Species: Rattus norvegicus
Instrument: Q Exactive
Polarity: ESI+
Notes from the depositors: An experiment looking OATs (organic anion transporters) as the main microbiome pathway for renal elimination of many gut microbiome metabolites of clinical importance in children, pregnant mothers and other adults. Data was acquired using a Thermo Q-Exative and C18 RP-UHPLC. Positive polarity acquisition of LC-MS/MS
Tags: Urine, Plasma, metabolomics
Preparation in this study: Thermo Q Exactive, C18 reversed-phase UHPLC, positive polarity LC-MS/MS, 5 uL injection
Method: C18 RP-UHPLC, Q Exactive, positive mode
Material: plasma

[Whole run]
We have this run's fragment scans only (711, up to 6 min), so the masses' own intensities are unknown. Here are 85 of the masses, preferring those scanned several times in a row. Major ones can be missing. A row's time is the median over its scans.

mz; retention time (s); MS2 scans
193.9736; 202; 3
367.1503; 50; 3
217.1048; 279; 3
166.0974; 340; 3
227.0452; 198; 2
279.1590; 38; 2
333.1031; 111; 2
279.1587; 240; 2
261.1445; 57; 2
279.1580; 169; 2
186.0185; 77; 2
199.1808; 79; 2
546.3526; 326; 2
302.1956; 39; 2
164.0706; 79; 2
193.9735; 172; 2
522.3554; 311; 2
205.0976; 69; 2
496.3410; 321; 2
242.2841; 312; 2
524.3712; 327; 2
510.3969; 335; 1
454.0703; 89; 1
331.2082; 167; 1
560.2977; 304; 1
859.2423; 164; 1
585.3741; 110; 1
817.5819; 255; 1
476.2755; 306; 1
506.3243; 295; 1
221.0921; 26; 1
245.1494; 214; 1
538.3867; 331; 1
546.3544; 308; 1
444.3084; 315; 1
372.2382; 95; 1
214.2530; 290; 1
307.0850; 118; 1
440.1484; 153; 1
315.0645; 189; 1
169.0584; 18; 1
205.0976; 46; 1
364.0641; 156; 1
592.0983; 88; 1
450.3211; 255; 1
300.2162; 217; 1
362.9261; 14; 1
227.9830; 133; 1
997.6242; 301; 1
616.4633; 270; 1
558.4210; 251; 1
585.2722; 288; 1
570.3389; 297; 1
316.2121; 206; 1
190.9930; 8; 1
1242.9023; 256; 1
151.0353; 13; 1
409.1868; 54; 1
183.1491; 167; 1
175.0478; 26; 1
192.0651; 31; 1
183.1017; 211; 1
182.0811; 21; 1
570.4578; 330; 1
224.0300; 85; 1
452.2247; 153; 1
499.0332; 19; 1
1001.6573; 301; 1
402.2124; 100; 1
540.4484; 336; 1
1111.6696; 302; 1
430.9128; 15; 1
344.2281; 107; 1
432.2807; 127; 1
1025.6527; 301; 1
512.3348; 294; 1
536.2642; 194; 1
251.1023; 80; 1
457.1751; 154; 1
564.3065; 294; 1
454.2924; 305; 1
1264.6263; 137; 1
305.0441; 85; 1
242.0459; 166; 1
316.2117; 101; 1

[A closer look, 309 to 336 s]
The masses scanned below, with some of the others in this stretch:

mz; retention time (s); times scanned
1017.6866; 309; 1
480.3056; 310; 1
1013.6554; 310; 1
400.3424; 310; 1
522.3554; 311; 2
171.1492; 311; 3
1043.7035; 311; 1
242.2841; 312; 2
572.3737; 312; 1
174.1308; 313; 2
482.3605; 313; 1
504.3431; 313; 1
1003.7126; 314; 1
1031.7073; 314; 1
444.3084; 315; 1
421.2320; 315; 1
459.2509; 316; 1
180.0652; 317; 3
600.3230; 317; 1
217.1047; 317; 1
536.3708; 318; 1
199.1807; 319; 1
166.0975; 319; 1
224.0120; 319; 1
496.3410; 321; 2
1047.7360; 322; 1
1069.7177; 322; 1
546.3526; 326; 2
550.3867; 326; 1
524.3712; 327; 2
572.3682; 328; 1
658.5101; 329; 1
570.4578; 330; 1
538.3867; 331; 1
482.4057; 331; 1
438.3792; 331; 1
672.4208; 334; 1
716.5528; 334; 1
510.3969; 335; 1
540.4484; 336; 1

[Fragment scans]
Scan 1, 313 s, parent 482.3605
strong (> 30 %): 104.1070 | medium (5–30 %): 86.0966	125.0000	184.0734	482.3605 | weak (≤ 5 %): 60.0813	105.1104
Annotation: LPC O-16:0, C24H52NO6P, [M+H]+ (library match). The spectrum gives chain length, not branching or attachment site.
Peak formulas, by exact mass: m/z 482.3605 C24H53NO6P+ precursor | m/z 184.0734 C5H15NO4P+ | m/z 125.0000 C2H6O4P+ | m/z 104.1070 C5H14NO+ | m/z 86.0966 C5H12N+ | m/z 60.0813 C3H10N+

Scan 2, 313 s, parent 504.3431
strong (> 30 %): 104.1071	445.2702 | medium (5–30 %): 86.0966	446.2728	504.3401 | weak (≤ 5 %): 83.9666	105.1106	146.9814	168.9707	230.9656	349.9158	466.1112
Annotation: Appears at about the same time as scan 1, and together they fit one molecule, C24H52NO6P, as [M+H]+ there and [M+Na]+ here. A weak lead: LPC O-16:0, C24H52NO6P, [M+Na]+. (p = 0.64).
Peak formulas, by exact mass: m/z 504.3401 C24H52NNaO6P+ precursor | m/z 445.2702 C21H43NaO6P+ loss of C3H9N | m/z 104.1071 C5H14NO+ | m/z 86.0966 C5H12N+

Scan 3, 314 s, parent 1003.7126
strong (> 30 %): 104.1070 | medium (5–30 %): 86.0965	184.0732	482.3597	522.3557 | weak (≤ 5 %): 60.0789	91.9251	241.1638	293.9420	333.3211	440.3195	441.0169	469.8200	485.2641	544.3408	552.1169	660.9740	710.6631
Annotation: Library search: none. No confident formula. Low-mass fragments fit 104.1070 C5H14NO+, 86.0965 C5H12N+. Commonly read as 104.1070 (choline), though other structures fit.

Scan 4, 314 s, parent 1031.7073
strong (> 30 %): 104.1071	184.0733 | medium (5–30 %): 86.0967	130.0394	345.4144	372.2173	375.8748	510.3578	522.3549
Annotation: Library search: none. No confident formula. Low-mass fragments fit 104.1071 C5H14NO+, 86.0967 C5H12N+. Commonly read as 104.1071 (choline), though other structures fit.

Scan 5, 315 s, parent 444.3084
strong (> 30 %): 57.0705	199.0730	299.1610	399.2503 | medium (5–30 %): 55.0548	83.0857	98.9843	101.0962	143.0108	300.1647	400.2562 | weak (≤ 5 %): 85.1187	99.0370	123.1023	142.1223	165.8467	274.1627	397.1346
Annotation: Likely formula C20H43O7P ([M+NH4]+, ion C20H47NO7P+). (p = 0.87). Likely class: Organic phosphoric acids and derivatives.
Peak formulas, by exact mass: m/z 399.2503 C18H40O7P+ loss of C2H7N | m/z 299.1610 C12H28O6P+ | m/z 199.0730 C6H16O5P+ | m/z 143.0108 C2H8O5P+ | m/z 101.0962 C6H13O+ | m/z 98.9843 H4O4P+ | m/z 83.0857 C6H11+ | m/z 57.0705 C4H9+ | m/z 55.0548 C4H7+

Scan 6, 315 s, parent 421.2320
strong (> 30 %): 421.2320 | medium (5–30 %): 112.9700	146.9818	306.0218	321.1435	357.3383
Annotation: Tentatively Tri(butoxyethyl)phosphate, CCCCOCCOP(=O)(OCCOCCCC)OCCOCCCC (C18H39O7P, [M+Na]+). (p = 0.58). Likely class: Organic phosphoric acids and derivatives.
Peak formulas, by exact mass: m/z 421.2320 C18H39NaO7P+ precursor | m/z 321.1435 C12H27NaO6P+ | m/z 146.9818 C2H5NaO4P+
Structure candidates for C18H39O7P [M+Na]+, most likely first: 67% Tri(butoxyethyl)phosphate, CCCCOCCOP(=O)(OCCOCCCC)OCCOCCCC | 4% 2-[2-(2-dodecoxyethoxy)ethoxy]ethyl dihydrogen phosphate, CCCCCCCCCCCCOCCOCCOCCOP(=O)(O)O | 29% none of these

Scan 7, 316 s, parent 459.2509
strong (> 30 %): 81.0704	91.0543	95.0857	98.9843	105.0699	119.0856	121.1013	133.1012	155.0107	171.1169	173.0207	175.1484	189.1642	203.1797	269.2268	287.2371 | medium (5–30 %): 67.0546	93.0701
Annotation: A weak lead: LPA 20:4, C23H39O7P, [M+H]+. (p = 0.64).
Peak formulas, by exact mass: m/z 287.2371 C20H31O+ | m/z 269.2268 C20H29+ | m/z 203.1797 C15H23+ | m/z 189.1642 C14H21+ | m/z 175.1484 C13H19+ | m/z 173.0207 C3H10O6P+ | m/z 171.1169 C13H15+ | m/z 155.0107 C3H8O5P+ | m/z 133.1012 C10H13+ | m/z 121.1013 C9H13+ | m/z 119.0856 C9H11+ | m/z 105.0699 C8H9+ | m/z 98.9843 H4O4P+ | m/z 95.0857 C7H11+ | m/z 93.0701 C7H9+ | m/z 91.0543 C7H7+ | m/z 81.0704 C6H9+ | m/z 67.0546 C5H7+

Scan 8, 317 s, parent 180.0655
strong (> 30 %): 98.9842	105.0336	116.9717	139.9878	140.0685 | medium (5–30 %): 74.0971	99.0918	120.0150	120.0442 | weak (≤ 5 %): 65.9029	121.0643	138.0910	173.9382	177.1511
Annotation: Ion formula C9H10NO3+; adduct and structure open. Much of the strong signal is not assigned to this ion.

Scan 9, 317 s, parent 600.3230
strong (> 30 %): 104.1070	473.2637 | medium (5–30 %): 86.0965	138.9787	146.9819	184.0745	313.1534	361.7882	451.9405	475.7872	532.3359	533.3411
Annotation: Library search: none. No confident formula. Low-mass fragments fit 104.1070 C5H14NO+, 86.0965 C5H12N+. Commonly read as 104.1070 (choline), though other structures fit.

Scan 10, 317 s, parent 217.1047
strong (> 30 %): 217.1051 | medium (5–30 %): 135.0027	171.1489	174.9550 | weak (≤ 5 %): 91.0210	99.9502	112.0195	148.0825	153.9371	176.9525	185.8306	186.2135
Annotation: Likely inorganic or metal-containing ion. A better scan would help confirm this. (p = 0.78)

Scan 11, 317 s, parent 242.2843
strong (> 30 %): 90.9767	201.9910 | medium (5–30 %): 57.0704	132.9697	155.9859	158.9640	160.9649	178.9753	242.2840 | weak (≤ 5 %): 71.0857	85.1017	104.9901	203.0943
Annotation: Best ion formula, uncertain: C16H36N+. Much of the strong signal is not assigned to this ion.

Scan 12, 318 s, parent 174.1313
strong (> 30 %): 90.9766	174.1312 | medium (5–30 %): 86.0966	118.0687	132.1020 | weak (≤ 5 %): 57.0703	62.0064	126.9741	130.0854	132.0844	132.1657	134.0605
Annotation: Best ion formula, uncertain: C9H20NS+.

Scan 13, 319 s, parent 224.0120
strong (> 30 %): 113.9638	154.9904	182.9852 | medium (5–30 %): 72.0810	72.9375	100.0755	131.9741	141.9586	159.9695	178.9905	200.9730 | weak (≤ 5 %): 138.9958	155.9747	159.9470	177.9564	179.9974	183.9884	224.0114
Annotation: Likely inorganic or metal-containing ion. (p = 0.80)

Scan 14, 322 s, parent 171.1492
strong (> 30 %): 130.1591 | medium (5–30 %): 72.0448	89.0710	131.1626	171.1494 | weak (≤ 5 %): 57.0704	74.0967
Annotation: Best ion formula, uncertain: C9H19N2O+. The call may need more than this one scan. Much of the strong signal is not assigned to this ion.

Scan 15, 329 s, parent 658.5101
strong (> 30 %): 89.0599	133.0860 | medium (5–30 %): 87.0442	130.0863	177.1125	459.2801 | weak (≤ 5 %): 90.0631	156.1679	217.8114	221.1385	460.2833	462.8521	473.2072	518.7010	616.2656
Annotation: Likely formula C33H68O11 ([M+NH4]+, ion C33H72NO11+). (p = 0.77).
Peak formulas, by exact mass: m/z 459.2801 C20H43O11+ | m/z 221.1385 C10H21O5+ | m/z 177.1125 C8H17O4+ | m/z 133.0860 C6H13O3+ | m/z 89.0599 C4H9O2+ | m/z 87.0442 C4H7O2+
Structure candidates for C33H68O11 [M+NH4]+, most likely first: 23% C13-Alcohol-10-ethoxylate, CCCCCCCCCCCCCOCCOCCOCCOCCOCCOCCOCCOCCOCCOCCO | 20% CCCCCCCCCCCC(C)OCCOCCOCCOCCOCCOCCOCCOCCOCCOCCO | 5% CC(C)CCCCCCCCCCOCCOCCOCCOCCOCCOCCOCCOCCOCCOCCO | 52% none of these

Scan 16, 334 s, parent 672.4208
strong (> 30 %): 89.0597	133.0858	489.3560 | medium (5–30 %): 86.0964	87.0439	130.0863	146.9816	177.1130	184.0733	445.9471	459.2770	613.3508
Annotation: A weak lead: PC 25:1;O, C33H64NO9P, [M+Na]+. (p = 0.64).
Peak formulas, by exact mass: m/z 146.9816 C2H5NaO4P+ | m/z 130.0863 C6H12NO2+ | m/z 87.0439 C4H7O2+ | m/z 86.0964 C5H12N+

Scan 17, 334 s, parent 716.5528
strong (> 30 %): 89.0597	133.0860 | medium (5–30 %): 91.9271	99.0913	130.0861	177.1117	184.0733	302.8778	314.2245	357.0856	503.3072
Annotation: Likely formula C36H74O12 ([M+NH4]+, ion C36H78NO12+). (p = 0.73). Likely class: Organooxygen compounds.
Peak formulas, by exact mass: m/z 503.3072 C22H47O12+ | m/z 177.1117 C8H17O4+ | m/z 133.0860 C6H13O3+ | m/z 89.0597 C4H9O2+
Structure candidates for C36H74O12 [M+NH4]+, most likely first: 46% CCCCCCCCCCCCCCOCCOCCOCCOCCOCCOCCOCCOCCOCCOCCOCCO | 54% none of these

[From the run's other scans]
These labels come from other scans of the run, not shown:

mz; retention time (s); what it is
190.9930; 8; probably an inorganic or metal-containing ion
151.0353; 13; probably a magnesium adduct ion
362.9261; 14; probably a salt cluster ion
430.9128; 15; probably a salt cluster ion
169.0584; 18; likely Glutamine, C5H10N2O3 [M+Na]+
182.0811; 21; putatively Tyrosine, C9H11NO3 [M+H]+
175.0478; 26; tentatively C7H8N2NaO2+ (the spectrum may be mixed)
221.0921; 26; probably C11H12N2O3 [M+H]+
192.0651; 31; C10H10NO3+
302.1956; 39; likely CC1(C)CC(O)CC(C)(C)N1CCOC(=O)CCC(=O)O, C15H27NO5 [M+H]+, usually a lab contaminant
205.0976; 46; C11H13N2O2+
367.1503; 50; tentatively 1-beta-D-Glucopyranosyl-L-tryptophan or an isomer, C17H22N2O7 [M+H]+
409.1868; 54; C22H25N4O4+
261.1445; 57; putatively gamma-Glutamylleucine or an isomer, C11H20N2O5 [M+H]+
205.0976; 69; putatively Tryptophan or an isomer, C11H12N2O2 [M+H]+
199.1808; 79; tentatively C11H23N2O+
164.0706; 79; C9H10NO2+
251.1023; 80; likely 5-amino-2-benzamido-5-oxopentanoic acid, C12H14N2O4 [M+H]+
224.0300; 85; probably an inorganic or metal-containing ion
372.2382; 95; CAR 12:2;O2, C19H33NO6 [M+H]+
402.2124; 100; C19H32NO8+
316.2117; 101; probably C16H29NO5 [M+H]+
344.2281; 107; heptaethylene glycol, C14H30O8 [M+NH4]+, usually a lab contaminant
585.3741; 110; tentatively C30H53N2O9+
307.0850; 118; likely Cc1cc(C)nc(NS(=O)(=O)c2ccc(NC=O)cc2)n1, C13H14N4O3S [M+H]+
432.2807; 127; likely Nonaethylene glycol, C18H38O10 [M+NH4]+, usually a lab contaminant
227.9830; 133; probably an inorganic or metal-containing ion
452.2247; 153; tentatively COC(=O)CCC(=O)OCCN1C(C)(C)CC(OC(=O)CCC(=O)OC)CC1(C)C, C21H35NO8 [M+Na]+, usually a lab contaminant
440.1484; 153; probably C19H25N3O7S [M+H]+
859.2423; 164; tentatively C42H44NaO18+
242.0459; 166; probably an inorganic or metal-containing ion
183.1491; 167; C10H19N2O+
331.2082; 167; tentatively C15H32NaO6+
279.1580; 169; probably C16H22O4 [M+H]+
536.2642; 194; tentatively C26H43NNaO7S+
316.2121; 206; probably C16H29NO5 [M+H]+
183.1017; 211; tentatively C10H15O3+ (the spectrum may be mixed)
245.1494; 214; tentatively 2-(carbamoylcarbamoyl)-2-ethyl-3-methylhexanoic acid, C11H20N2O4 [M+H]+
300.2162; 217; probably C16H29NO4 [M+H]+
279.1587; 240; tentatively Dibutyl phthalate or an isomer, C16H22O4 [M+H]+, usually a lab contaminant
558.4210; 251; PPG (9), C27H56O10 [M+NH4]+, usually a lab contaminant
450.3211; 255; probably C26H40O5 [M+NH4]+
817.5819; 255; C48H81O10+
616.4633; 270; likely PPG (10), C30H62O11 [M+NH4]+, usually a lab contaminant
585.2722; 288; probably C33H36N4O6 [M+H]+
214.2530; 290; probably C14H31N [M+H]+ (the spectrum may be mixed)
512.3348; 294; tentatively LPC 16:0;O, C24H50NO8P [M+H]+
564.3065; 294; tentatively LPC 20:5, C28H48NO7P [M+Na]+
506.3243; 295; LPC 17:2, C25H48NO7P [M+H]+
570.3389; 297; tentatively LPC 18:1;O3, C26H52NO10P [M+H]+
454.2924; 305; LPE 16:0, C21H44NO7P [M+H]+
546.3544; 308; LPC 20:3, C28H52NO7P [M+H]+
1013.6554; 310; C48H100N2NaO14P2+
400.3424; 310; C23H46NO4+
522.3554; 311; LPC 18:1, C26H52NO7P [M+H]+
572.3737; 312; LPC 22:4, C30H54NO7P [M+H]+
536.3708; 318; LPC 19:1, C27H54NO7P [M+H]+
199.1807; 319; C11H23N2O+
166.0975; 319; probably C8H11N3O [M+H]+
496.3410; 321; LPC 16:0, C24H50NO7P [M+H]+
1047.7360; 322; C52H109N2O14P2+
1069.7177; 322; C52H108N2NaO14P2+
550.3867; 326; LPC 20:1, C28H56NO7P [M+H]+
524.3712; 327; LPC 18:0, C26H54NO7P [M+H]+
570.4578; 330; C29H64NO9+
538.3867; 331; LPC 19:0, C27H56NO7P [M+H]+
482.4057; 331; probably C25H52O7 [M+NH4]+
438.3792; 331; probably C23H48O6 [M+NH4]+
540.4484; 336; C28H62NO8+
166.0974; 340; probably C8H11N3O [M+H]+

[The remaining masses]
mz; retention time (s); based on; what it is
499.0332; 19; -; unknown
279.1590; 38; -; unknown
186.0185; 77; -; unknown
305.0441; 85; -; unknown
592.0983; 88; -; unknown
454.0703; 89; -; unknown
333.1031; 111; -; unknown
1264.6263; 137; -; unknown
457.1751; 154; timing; probably [M+NH4]+ of the molecule that gives 440.1484 (C19H25N3O7S)
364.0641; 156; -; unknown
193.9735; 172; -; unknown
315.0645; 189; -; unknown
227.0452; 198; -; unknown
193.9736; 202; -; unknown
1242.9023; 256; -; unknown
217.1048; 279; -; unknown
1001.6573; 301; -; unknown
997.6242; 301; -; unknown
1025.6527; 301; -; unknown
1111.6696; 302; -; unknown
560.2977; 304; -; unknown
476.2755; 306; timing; probably [M+Na]+ of the molecule that gives 454.2924 (LPE 16:0)
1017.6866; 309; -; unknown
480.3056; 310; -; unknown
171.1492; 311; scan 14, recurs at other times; tentatively C9H19N2O+ (the spectrum may be mixed) (perhaps background, or a peak's tail)
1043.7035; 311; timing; probably [2M+H]+ of the molecule that gives 522.3554 (LPC 18:1)
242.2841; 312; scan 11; tentatively C16H36N+ (the spectrum may be mixed)
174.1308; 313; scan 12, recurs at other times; tentatively C9H20NS+ (perhaps background, or a peak's tail)
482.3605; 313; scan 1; putatively LPC O-16:0, C24H52NO6P [M+H]+
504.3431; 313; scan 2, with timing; probably [M+Na]+ of the molecule that gives 482.3605 (putatively LPC O-16:0)
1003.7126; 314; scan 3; unknown
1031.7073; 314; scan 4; unknown
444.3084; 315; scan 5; probably C20H43O7P [M+NH4]+
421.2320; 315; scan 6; tentatively Tri(butoxyethyl)phosphate, C18H39O7P [M+Na]+, usually a lab contaminant
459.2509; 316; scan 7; tentatively LPA 20:4, C23H39O7P [M+H]+
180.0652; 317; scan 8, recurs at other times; probably C9H10NO3+ (the spectrum may be mixed) (perhaps background, or a peak's tail)
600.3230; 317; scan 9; unknown
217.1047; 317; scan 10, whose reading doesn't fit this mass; unknown
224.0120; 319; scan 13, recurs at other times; probably an inorganic or metal-containing ion (perhaps background, or a peak's tail)
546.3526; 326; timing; probably [M+Na]+ of the molecule that gives 524.3712 (LPC 18:0)
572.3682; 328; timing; probably [M+Na]+ of the molecule that gives 550.3867 (LPC 20:1)
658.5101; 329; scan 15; probably C33H68O11 [M+NH4]+
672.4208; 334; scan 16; tentatively PC 25:1;O, C33H64NO9P [M+Na]+
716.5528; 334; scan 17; probably C36H74O12 [M+NH4]+
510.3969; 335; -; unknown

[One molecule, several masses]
- At 153 s, 2 masses probably come from one molecule, C19H25N3O7S: 440.1484 [M+H]+ and 457.1751 [M+NH4]+.
- At 305 s, 2 masses probably come from one molecule, LPE 16:0 (C21H44NO7P): 454.2924 [M+H]+ and 476.2755 [M+Na]+.
- At 311 s, 2 masses probably come from one molecule, LPC 18:1 (C26H52NO7P): 522.3554 [M+H]+ and 1043.7035 [2M+H]+.
- At 313 s, 2 masses probably come from one molecule, putatively LPC O-16:0 (C24H52NO6P): 482.3605 [M+H]+ and 504.3431 [M+Na]+.
- At 326 s, 2 masses probably come from one molecule, LPC 20:1 (C28H56NO7P): 550.3867 [M+H]+ and 572.3682 [M+Na]+.
- At 327 s, 2 masses probably come from one molecule, LPC 18:0 (C26H54NO7P): 524.3712 [M+H]+ and 546.3526 [M+Na]+.